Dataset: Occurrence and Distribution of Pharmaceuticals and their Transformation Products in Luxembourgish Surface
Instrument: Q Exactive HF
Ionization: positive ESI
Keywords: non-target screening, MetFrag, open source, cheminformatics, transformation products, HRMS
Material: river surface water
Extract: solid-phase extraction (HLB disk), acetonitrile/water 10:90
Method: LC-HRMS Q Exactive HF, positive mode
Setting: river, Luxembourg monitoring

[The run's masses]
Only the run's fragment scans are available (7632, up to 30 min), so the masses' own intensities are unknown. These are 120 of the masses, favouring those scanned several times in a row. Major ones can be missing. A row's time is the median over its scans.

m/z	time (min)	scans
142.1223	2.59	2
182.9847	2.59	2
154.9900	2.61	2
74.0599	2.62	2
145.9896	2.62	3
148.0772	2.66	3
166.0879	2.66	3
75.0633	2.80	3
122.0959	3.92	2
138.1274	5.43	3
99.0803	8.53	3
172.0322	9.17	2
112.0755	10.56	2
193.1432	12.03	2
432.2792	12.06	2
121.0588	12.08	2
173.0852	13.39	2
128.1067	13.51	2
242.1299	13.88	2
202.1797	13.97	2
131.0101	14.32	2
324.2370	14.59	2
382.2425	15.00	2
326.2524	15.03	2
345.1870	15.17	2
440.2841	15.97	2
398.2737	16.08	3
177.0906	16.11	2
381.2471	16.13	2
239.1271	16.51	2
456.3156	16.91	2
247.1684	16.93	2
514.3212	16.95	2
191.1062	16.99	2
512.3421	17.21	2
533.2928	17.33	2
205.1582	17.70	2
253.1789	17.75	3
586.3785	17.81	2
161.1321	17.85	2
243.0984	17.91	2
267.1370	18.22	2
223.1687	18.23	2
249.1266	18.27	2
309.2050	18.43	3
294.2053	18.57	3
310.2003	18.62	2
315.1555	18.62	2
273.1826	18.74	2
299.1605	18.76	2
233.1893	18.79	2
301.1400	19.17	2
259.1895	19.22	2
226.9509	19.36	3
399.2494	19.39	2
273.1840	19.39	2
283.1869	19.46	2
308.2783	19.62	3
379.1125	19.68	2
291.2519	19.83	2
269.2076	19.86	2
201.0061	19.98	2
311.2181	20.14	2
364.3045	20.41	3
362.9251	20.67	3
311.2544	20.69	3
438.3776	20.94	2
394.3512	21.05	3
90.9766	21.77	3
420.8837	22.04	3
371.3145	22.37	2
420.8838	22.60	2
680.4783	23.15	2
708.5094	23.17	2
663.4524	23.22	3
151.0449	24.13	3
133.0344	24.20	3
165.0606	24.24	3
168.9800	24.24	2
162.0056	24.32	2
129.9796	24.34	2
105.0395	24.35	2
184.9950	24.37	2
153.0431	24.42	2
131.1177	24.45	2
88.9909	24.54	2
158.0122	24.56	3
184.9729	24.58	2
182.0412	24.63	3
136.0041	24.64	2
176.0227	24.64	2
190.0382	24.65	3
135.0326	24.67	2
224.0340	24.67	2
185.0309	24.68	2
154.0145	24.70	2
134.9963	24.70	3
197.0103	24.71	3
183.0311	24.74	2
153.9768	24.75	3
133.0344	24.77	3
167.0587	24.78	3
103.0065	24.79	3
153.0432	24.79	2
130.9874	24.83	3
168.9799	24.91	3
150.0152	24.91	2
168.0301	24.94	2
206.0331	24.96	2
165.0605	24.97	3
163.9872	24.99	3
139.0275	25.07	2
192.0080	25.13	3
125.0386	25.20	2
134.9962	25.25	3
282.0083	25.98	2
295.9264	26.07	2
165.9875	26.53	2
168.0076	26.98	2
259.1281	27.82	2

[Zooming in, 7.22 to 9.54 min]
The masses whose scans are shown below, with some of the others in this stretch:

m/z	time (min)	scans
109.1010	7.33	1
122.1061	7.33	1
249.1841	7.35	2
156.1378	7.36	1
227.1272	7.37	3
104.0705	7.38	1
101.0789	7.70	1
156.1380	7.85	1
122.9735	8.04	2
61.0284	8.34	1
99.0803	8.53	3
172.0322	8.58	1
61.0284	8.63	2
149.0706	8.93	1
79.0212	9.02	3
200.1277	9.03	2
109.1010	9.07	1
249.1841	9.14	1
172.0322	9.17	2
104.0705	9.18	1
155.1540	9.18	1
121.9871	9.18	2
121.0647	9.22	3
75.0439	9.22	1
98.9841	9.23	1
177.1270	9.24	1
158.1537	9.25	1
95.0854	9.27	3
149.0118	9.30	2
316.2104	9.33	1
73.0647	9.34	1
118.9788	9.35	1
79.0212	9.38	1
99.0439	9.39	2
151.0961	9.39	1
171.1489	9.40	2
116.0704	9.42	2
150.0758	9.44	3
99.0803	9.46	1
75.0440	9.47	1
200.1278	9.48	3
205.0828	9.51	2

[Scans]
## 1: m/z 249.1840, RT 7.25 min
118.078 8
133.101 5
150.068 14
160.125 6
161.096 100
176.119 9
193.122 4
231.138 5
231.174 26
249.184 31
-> Ion formula probably C16H25O2+.
Peaks:
  m/z 249.184 precursor
  m/z 231.174 C16H23O+ (H2O lost)
  m/z 193.122 C12H17O2+ (C4H8 lost)
  m/z 161.096 C11H13O+ (C5H12O lost)
  m/z 150.068 C9H10O2+•
  m/z 133.101 C10H13+ (C6H12O2 lost)

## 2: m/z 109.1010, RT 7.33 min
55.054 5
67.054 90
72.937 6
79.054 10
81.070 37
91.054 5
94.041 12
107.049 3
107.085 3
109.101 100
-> Composition C8H13+; not identified further.
Peaks:
  m/z 109.101 precursor
  m/z 81.070 C6H9+ (C2H4 lost)
  m/z 79.054 C6H7+ (C2H6 lost)
  m/z 67.054 C5H7+ (C3H6 lost)
  m/z 55.054 C4H7+ (C4H6 lost)

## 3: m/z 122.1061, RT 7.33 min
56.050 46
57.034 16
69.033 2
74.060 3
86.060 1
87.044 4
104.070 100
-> Not annotated.

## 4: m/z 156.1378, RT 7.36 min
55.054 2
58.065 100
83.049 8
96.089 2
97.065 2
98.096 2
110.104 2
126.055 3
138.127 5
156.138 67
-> Tentatively Triacetonamine, CC1(C)CC(=O)CC(C)(C)N1 or a related isomer (C9H17NO, [M+H]+).
Peaks:
  m/z 156.138 precursor
  m/z 138.127 C9H16N+ (H2O lost)
  m/z 83.049 C5H7O+ (C4H11N lost)
  m/z 58.065 C3H8N+ (C6H10O lost)
Ranked candidates for C9H17NO [M+H]+:
  Triacetonamine, CC1(C)CC(=O)CC(C)(C)N1 (0.42)
  other (0.58)

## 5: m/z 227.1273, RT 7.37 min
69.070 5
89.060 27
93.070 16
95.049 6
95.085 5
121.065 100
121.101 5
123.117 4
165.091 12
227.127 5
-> Ion formula probably C12H19O4+.
Peaks:
  m/z 227.127 precursor
  m/z 165.091 C10H13O2+ (C2H6O2 lost)
  m/z 123.117 C9H15+ (C3H4O4 lost)
  m/z 121.101 C9H13+ (C3H6O4 lost)
  m/z 121.065 C8H9O+ (C4H10O3 lost)
  m/z 95.085 C7H11+ (C5H8O4 lost)
  m/z 95.049 C6H7O+ (C6H12O3 lost)
  m/z 93.070 C7H9+ (C5H10O4 lost)
  m/z 89.060 C4H9O2+ (C8H10O2 lost)
  m/z 69.070 C5H9+ (C7H10O4 lost)

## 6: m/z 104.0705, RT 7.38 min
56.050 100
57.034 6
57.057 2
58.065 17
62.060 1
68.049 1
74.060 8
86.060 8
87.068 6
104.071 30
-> Composition C4H10NO2+; not identified further.
Peaks:
  m/z 104.071 precursor
  m/z 86.060 C4H8NO+ (H2O lost)
  m/z 74.060 C3H8NO+ (CH2O lost)
  m/z 58.065 C3H8N+ (CH2O2 lost)
  m/z 57.034 C3H5O+ (CH5NO lost)
  m/z 56.050 C3H6N+ (CH4O2 lost)

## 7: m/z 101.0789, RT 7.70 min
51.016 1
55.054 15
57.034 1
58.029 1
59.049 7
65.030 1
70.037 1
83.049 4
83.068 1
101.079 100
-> Unknown.

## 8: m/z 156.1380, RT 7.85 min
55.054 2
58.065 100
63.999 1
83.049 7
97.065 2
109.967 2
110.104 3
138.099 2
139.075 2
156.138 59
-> Tentatively Triacetonamine, CC1(C)CC(=O)CC(C)(C)N1 or a related isomer (C9H17NO, [M+H]+). Likely class: Piperidines.
Peaks:
  m/z 156.138 precursor
  m/z 83.049 C5H7O+ (C4H11N lost)
  m/z 58.065 C3H8N+ (C6H10O lost)
Ranked candidates for C9H17NO [M+H]+:
  Triacetonamine, CC1(C)CC(=O)CC(C)(C)N1 (0.42)
  other (0.58)

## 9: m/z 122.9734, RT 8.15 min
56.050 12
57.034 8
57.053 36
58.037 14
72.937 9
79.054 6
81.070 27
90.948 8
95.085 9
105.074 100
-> Unassigned.

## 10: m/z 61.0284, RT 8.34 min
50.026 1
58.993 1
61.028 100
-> Ion formula probably C2H5O2+. May be an in-source fragment.

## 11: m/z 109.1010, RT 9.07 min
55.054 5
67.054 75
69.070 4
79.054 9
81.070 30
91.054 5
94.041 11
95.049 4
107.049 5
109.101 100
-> Composition C8H13+; not identified further.
Peaks:
  m/z 109.101 precursor
  m/z 81.070 C6H9+ (C2H4 lost)
  m/z 79.054 C6H7+ (C2H6 lost)
  m/z 69.070 C5H9+ (C3H4 lost)
  m/z 67.054 C5H7+ (C3H6 lost)
  m/z 55.054 C4H7+ (C4H6 lost)

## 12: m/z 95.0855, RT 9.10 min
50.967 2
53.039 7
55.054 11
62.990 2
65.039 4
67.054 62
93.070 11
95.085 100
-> Composition C7H11+; not identified further.
Peaks:
  m/z 95.085 precursor
  m/z 67.054 C5H7+ (C2H4 lost)
  m/z 65.039 C5H5+ (C2H6 lost)
  m/z 55.054 C4H7+ (C3H4 lost)
  m/z 53.039 C4H5+ (C3H6 lost)

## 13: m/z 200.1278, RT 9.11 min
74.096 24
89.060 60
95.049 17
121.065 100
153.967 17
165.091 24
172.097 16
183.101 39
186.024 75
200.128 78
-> Composition C10H18NO3+; not identified further.
Peaks:
  m/z 200.128 precursor
  m/z 183.101 C10H15O3+ (NH3 lost)
  m/z 172.097 C8H14NO3+ (C2H4 lost)
  m/z 165.091 C10H13O2+ (H2O + NH3 lost)
  m/z 121.065 C8H9O+
  m/z 95.049 C6H7O+ (C4H11NO2 lost)
  m/z 89.060 C4H9O2+ (C6H9NO lost)

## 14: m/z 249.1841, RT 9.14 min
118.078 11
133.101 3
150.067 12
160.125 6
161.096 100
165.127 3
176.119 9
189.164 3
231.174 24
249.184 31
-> Ion formula probably C16H25O2+.
Peaks:
  m/z 249.184 precursor
  m/z 231.174 C16H23O+ (H2O lost)
  m/z 161.096 C11H13O+ (C5H12O lost)
  m/z 150.067 C9H10O2+•
  m/z 118.078 C9H10+•

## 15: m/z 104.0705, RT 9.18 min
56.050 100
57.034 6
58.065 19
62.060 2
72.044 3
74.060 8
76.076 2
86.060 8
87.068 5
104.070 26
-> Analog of threonine (CC(O)C(N)C(=O)O); mass difference -15.9949, -O. Likely C4H9NO2, observed as [M+H]+. Probably one oxygen fewer (a deoxy form); the site is not known. The scaffold is a hypothesis.
Peaks:
  m/z 104.070 precursor
  m/z 86.060 C4H8NO+ (H2O lost)
  m/z 74.060 C3H8NO+ (CH2O lost)
  m/z 72.044 C3H6NO+ (CH4O lost)
  m/z 58.065 C3H8N+ (CH2O2 lost)
  m/z 57.034 C3H5O+ (CH5NO lost)
  m/z 56.050 C3H6N+ (CH4O2 lost)

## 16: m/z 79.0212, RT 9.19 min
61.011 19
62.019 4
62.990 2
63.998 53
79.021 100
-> [M+H]+ of C2H6OS: Dimethyl sulfoxide, C[S+](C)[O-].
Peaks:
  m/z 79.021 precursor
  m/z 61.011 C2H5S+ (H2O lost)
Ranked candidates for C2H6OS [M+H]+:
  Dimethyl sulfoxide, C[S+](C)[O-] (0.90)
  other (0.10)

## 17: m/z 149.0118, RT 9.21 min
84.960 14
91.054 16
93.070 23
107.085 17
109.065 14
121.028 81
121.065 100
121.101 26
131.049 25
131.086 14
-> Unknown.

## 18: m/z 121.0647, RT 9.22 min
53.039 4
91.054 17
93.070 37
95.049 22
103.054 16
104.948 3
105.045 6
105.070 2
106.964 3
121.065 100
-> Composition C8H9O+; not identified further.
Peaks:
  m/z 121.065 precursor
  m/z 103.054 C8H7+ (H2O lost)
  m/z 95.049 C6H7O+ (C2H2 lost)
  m/z 93.070 C7H9+ (CO lost)
  m/z 91.054 C7H7+ (CH2O lost)
  m/z 53.039 C4H5+ (C4H4O lost)

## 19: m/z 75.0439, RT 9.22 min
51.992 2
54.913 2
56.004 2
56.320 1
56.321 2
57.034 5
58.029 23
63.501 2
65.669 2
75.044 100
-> C3H7O2+; most likely C3H6O2 as [M+H]+. No structure assigned.

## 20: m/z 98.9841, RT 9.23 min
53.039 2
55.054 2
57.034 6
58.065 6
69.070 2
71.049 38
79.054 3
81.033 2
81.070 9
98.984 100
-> Unknown.

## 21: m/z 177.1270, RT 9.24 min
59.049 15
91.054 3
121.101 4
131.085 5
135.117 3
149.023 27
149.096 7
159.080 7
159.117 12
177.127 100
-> Composition C12H17O+; not identified further.
Peaks:
  m/z 177.127 precursor
  m/z 159.117 C12H15+ (H2O lost)
  m/z 149.096 C10H13O+ (C2H4 lost)
  m/z 135.117 C10H15+ (C2H2O lost)
  m/z 131.085 C10H11+ (C2H6O lost)
  m/z 121.101 C9H13+ (C3H4O lost)
  m/z 91.054 C7H7+ (C5H10O lost)
  m/z 59.049 C3H7O+ (C9H10 lost)

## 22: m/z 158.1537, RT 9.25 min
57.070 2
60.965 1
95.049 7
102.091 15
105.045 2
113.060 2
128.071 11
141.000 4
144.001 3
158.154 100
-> Ion formula probably C9H20NO+.

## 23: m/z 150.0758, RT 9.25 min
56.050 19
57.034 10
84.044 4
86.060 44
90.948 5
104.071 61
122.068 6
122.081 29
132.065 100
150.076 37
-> C5H12NO4+; most likely C5H11NO4 as [M+H]+. No structure assigned.
Peaks:
  m/z 150.076 precursor
  m/z 132.065 C5H10NO3+ (H2O lost)
  m/z 122.081 C4H12NO3+ (CO lost)
  m/z 104.071 C4H10NO2+ (CH2O2 lost)
  m/z 86.060 C4H8NO+ (CH2O2 + H2O lost)
  m/z 84.044 C4H6NO+
  m/z 57.034 C3H5O+ (C2H7NO3 lost)
  m/z 56.050 C3H6N+ (C2H6O4 lost)
Ranked candidates for C5H11NO4 [M+H]+:
  N-[1,3-dihydroxy-2-(hydroxymethyl)propan-2-yl]formamide, O=CNC(CO)(CO)CO (0.24)
  N-(2,3,4-trihydroxybutyl)formamide, O=CNCC(O)C(O)CO (0.06)
  other (0.70)

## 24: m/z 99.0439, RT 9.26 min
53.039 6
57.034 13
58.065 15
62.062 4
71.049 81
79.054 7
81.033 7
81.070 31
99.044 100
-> Composition C5H7O2+; not identified further.
Peaks:
  m/z 99.044 precursor
  m/z 81.033 C5H5O+ (H2O lost)
  m/z 71.049 C4H7O+ (CO lost)
  m/z 57.034 C3H5O+ (C2H2O lost)
  m/z 53.039 C4H5+ (CH2O2 lost)

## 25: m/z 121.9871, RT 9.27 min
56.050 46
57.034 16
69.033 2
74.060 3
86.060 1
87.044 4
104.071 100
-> No annotation.

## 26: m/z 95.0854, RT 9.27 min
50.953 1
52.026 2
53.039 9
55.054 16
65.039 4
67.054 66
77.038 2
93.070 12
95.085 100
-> Composition C7H11+; not identified further.
Peaks:
  m/z 95.085 precursor
  m/z 67.054 C5H7+ (C2H4 lost)
  m/z 65.039 C5H5+ (C2H6 lost)
  m/z 55.054 C4H7+ (C3H4 lost)
  m/z 53.039 C4H5+ (C3H6 lost)
Ranked candidates for C7H12O [M+H-H2O]+:
  2E,4Z-Heptadien-1-ol, CCC=CC=CCO (0.11)
  other (0.89)

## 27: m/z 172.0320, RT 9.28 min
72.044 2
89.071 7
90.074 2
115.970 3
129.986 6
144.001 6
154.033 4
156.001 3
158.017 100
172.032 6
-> Reads as metal adduct ion.

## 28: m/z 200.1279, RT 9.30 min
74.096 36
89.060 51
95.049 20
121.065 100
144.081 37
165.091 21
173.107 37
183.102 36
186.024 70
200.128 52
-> Composition C10H18NO3+; not identified further.
Peaks:
  m/z 200.128 precursor
  m/z 183.102 C10H15O3+ (NH3 lost)
  m/z 165.091 C10H13O2+ (H2O + NH3 lost)
  m/z 121.065 C8H9O+
  m/z 95.049 C6H7O+ (C4H11NO2 lost)
  m/z 89.060 C4H9O2+ (C6H9NO lost)

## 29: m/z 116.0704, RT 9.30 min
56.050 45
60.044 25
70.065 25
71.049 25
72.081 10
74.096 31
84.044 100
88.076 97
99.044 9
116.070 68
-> Composition C5H10NO2+; not identified further.
Peaks:
  m/z 116.070 precursor
  m/z 99.044 C5H7O2+ (NH3 lost)
  m/z 88.076 C4H10NO+ (CO lost)
  m/z 84.044 C4H6NO+ (CH4O lost)
  m/z 72.081 C4H10N+ (CO2 lost)
  m/z 71.049 C4H7O+ (CH3NO lost)
  m/z 70.065 C4H8N+ (CH2O2 lost)
  m/z 60.044 C2H6NO+ (C3H4O lost)
  m/z 56.050 C3H6N+ (C2H4O2 lost)

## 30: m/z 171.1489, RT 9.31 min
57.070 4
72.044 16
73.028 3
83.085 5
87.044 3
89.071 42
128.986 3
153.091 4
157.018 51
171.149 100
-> Ion formula probably C9H19N2O+.
Peaks:
  m/z 171.149 precursor
  m/z 89.071 C3H9N2O+ (C6H10 lost)
  m/z 83.085 C6H11+ (C3H8N2O lost)
  m/z 72.044 C3H6NO+ (C6H13N lost)
  m/z 57.070 C4H9+ (C5H10N2O lost)

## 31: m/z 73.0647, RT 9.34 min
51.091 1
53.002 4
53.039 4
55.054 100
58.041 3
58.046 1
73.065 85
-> C4H9O+; most likely C4H8O as [M+H]+. No structure assigned.
Peaks:
  m/z 73.065 precursor
  m/z 55.054 C4H7+ (H2O lost)
Ranked candidates for C4H8O [M+H]+:
  Butanone, CCC(C)=O (0.47)
  2-methylpropanal, CC(C)C=O (0.11)
  other (0.42)

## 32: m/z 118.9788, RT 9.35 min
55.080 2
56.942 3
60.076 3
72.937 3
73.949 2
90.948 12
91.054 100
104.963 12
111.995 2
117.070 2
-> Precursor loses C2H4 to 90.948.

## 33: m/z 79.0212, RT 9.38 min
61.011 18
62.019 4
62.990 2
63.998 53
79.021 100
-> [M+H]+ of C2H6OS: Dimethyl sulfoxide, C[S+](C)[O-].
Peaks:
  m/z 79.021 precursor
  m/z 61.011 C2H5S+ (H2O lost)
Ranked candidates for C2H6OS [M+H]+:
  Dimethyl sulfoxide, C[S+](C)[O-] (0.90)
  other (0.10)

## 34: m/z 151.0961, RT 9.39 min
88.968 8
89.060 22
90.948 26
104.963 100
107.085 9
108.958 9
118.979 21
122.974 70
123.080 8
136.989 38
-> C6H15O4+; most likely C6H14O4 as [M+H]+. No structure assigned. Much of the strong signal is not assigned to this ion.

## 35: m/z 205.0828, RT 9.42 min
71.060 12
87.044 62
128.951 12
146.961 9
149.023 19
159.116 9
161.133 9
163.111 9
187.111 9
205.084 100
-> Composition C10H14NaO3+; not identified further. This ion alone may not settle the call.

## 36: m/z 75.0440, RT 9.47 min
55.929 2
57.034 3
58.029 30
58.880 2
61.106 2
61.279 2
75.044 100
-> C3H7O2+; most likely C3H6O2 as [M+H]+. No structure assigned.

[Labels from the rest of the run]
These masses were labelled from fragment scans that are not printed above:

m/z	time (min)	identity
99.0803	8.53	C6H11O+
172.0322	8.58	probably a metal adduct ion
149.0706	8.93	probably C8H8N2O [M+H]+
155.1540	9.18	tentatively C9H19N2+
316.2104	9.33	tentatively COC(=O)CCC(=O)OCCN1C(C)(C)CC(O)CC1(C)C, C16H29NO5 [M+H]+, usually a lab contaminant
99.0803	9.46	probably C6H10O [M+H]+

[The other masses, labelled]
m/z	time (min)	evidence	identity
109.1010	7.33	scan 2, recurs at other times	C8H13+ (perhaps background, or a peak's tail)
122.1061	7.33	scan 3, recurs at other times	unknown (perhaps background, or a peak's tail)
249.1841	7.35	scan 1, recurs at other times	tentatively C16H25O2+ (perhaps background, or a peak's tail)
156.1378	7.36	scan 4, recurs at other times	tentatively Triacetonamine or an isomer, C9H17NO [M+H]+, usually a lab contaminant (perhaps background, or a peak's tail)
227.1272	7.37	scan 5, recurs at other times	tentatively C12H19O4+ (perhaps background, or a peak's tail)
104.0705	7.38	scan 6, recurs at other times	C4H10NO2+ (perhaps background, or a peak's tail)
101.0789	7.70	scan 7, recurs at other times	unknown (perhaps background, or a peak's tail)
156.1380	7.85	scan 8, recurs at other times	tentatively Triacetonamine or an isomer, C9H17NO [M+H]+, usually a lab contaminant (perhaps background, or a peak's tail)
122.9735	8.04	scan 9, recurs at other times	unknown (perhaps background, or a peak's tail)
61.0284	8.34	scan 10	tentatively C2H5O2+
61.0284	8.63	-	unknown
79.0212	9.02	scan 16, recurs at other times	Dimethyl sulfoxide, C2H6OS [M+H]+, usually a lab contaminant (perhaps background, or a peak's tail)
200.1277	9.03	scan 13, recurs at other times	C10H18NO3+ (perhaps background, or a peak's tail)
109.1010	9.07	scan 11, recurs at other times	C8H13+ (perhaps background, or a peak's tail)
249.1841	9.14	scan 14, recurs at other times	tentatively C16H25O2+ (perhaps background, or a peak's tail)
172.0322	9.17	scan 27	probably a metal adduct ion
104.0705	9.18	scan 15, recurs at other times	probably C4H9NO2 [M+H]+ (perhaps background, or a peak's tail)
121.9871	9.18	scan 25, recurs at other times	unknown (perhaps background, or a peak's tail)
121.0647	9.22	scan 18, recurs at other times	C8H9O+ (perhaps background, or a peak's tail)
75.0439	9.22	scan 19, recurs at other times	probably C3H6O2 [M+H]+ (perhaps background, or a peak's tail)
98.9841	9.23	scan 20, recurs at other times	unknown (perhaps background, or a peak's tail)
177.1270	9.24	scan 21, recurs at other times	C12H17O+ (perhaps background, or a peak's tail)
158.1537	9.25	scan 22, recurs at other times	tentatively C9H20NO+ (perhaps background, or a peak's tail)
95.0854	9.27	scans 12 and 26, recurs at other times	C7H11+ (perhaps background, or a peak's tail)
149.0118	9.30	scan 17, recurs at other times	unknown (perhaps background, or a peak's tail)
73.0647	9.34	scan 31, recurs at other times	probably C4H8O [M+H]+ (perhaps background, or a peak's tail)
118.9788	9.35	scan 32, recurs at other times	unknown (perhaps background, or a peak's tail)
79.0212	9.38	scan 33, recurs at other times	Dimethyl sulfoxide, C2H6OS [M+H]+, usually a lab contaminant (perhaps background, or a peak's tail)
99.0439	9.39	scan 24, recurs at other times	C5H7O2+ (perhaps background, or a peak's tail)
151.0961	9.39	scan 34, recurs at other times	probably C6H14O4 [M+H]+ (the spectrum may be mixed) (perhaps background, or a peak's tail)
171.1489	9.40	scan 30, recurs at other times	tentatively C9H19N2O+ (perhaps background, or a peak's tail)
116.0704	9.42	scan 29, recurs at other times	C5H10NO2+ (perhaps background, or a peak's tail)
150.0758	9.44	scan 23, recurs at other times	probably C5H11NO4 [M+H]+ (perhaps background, or a peak's tail)
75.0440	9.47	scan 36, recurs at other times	probably C3H6O2 [M+H]+ (perhaps background, or a peak's tail)
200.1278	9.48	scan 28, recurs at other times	C10H18NO3+ (perhaps background, or a peak's tail)
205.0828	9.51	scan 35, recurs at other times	probably C10H14NaO3+ (perhaps background, or a peak's tail)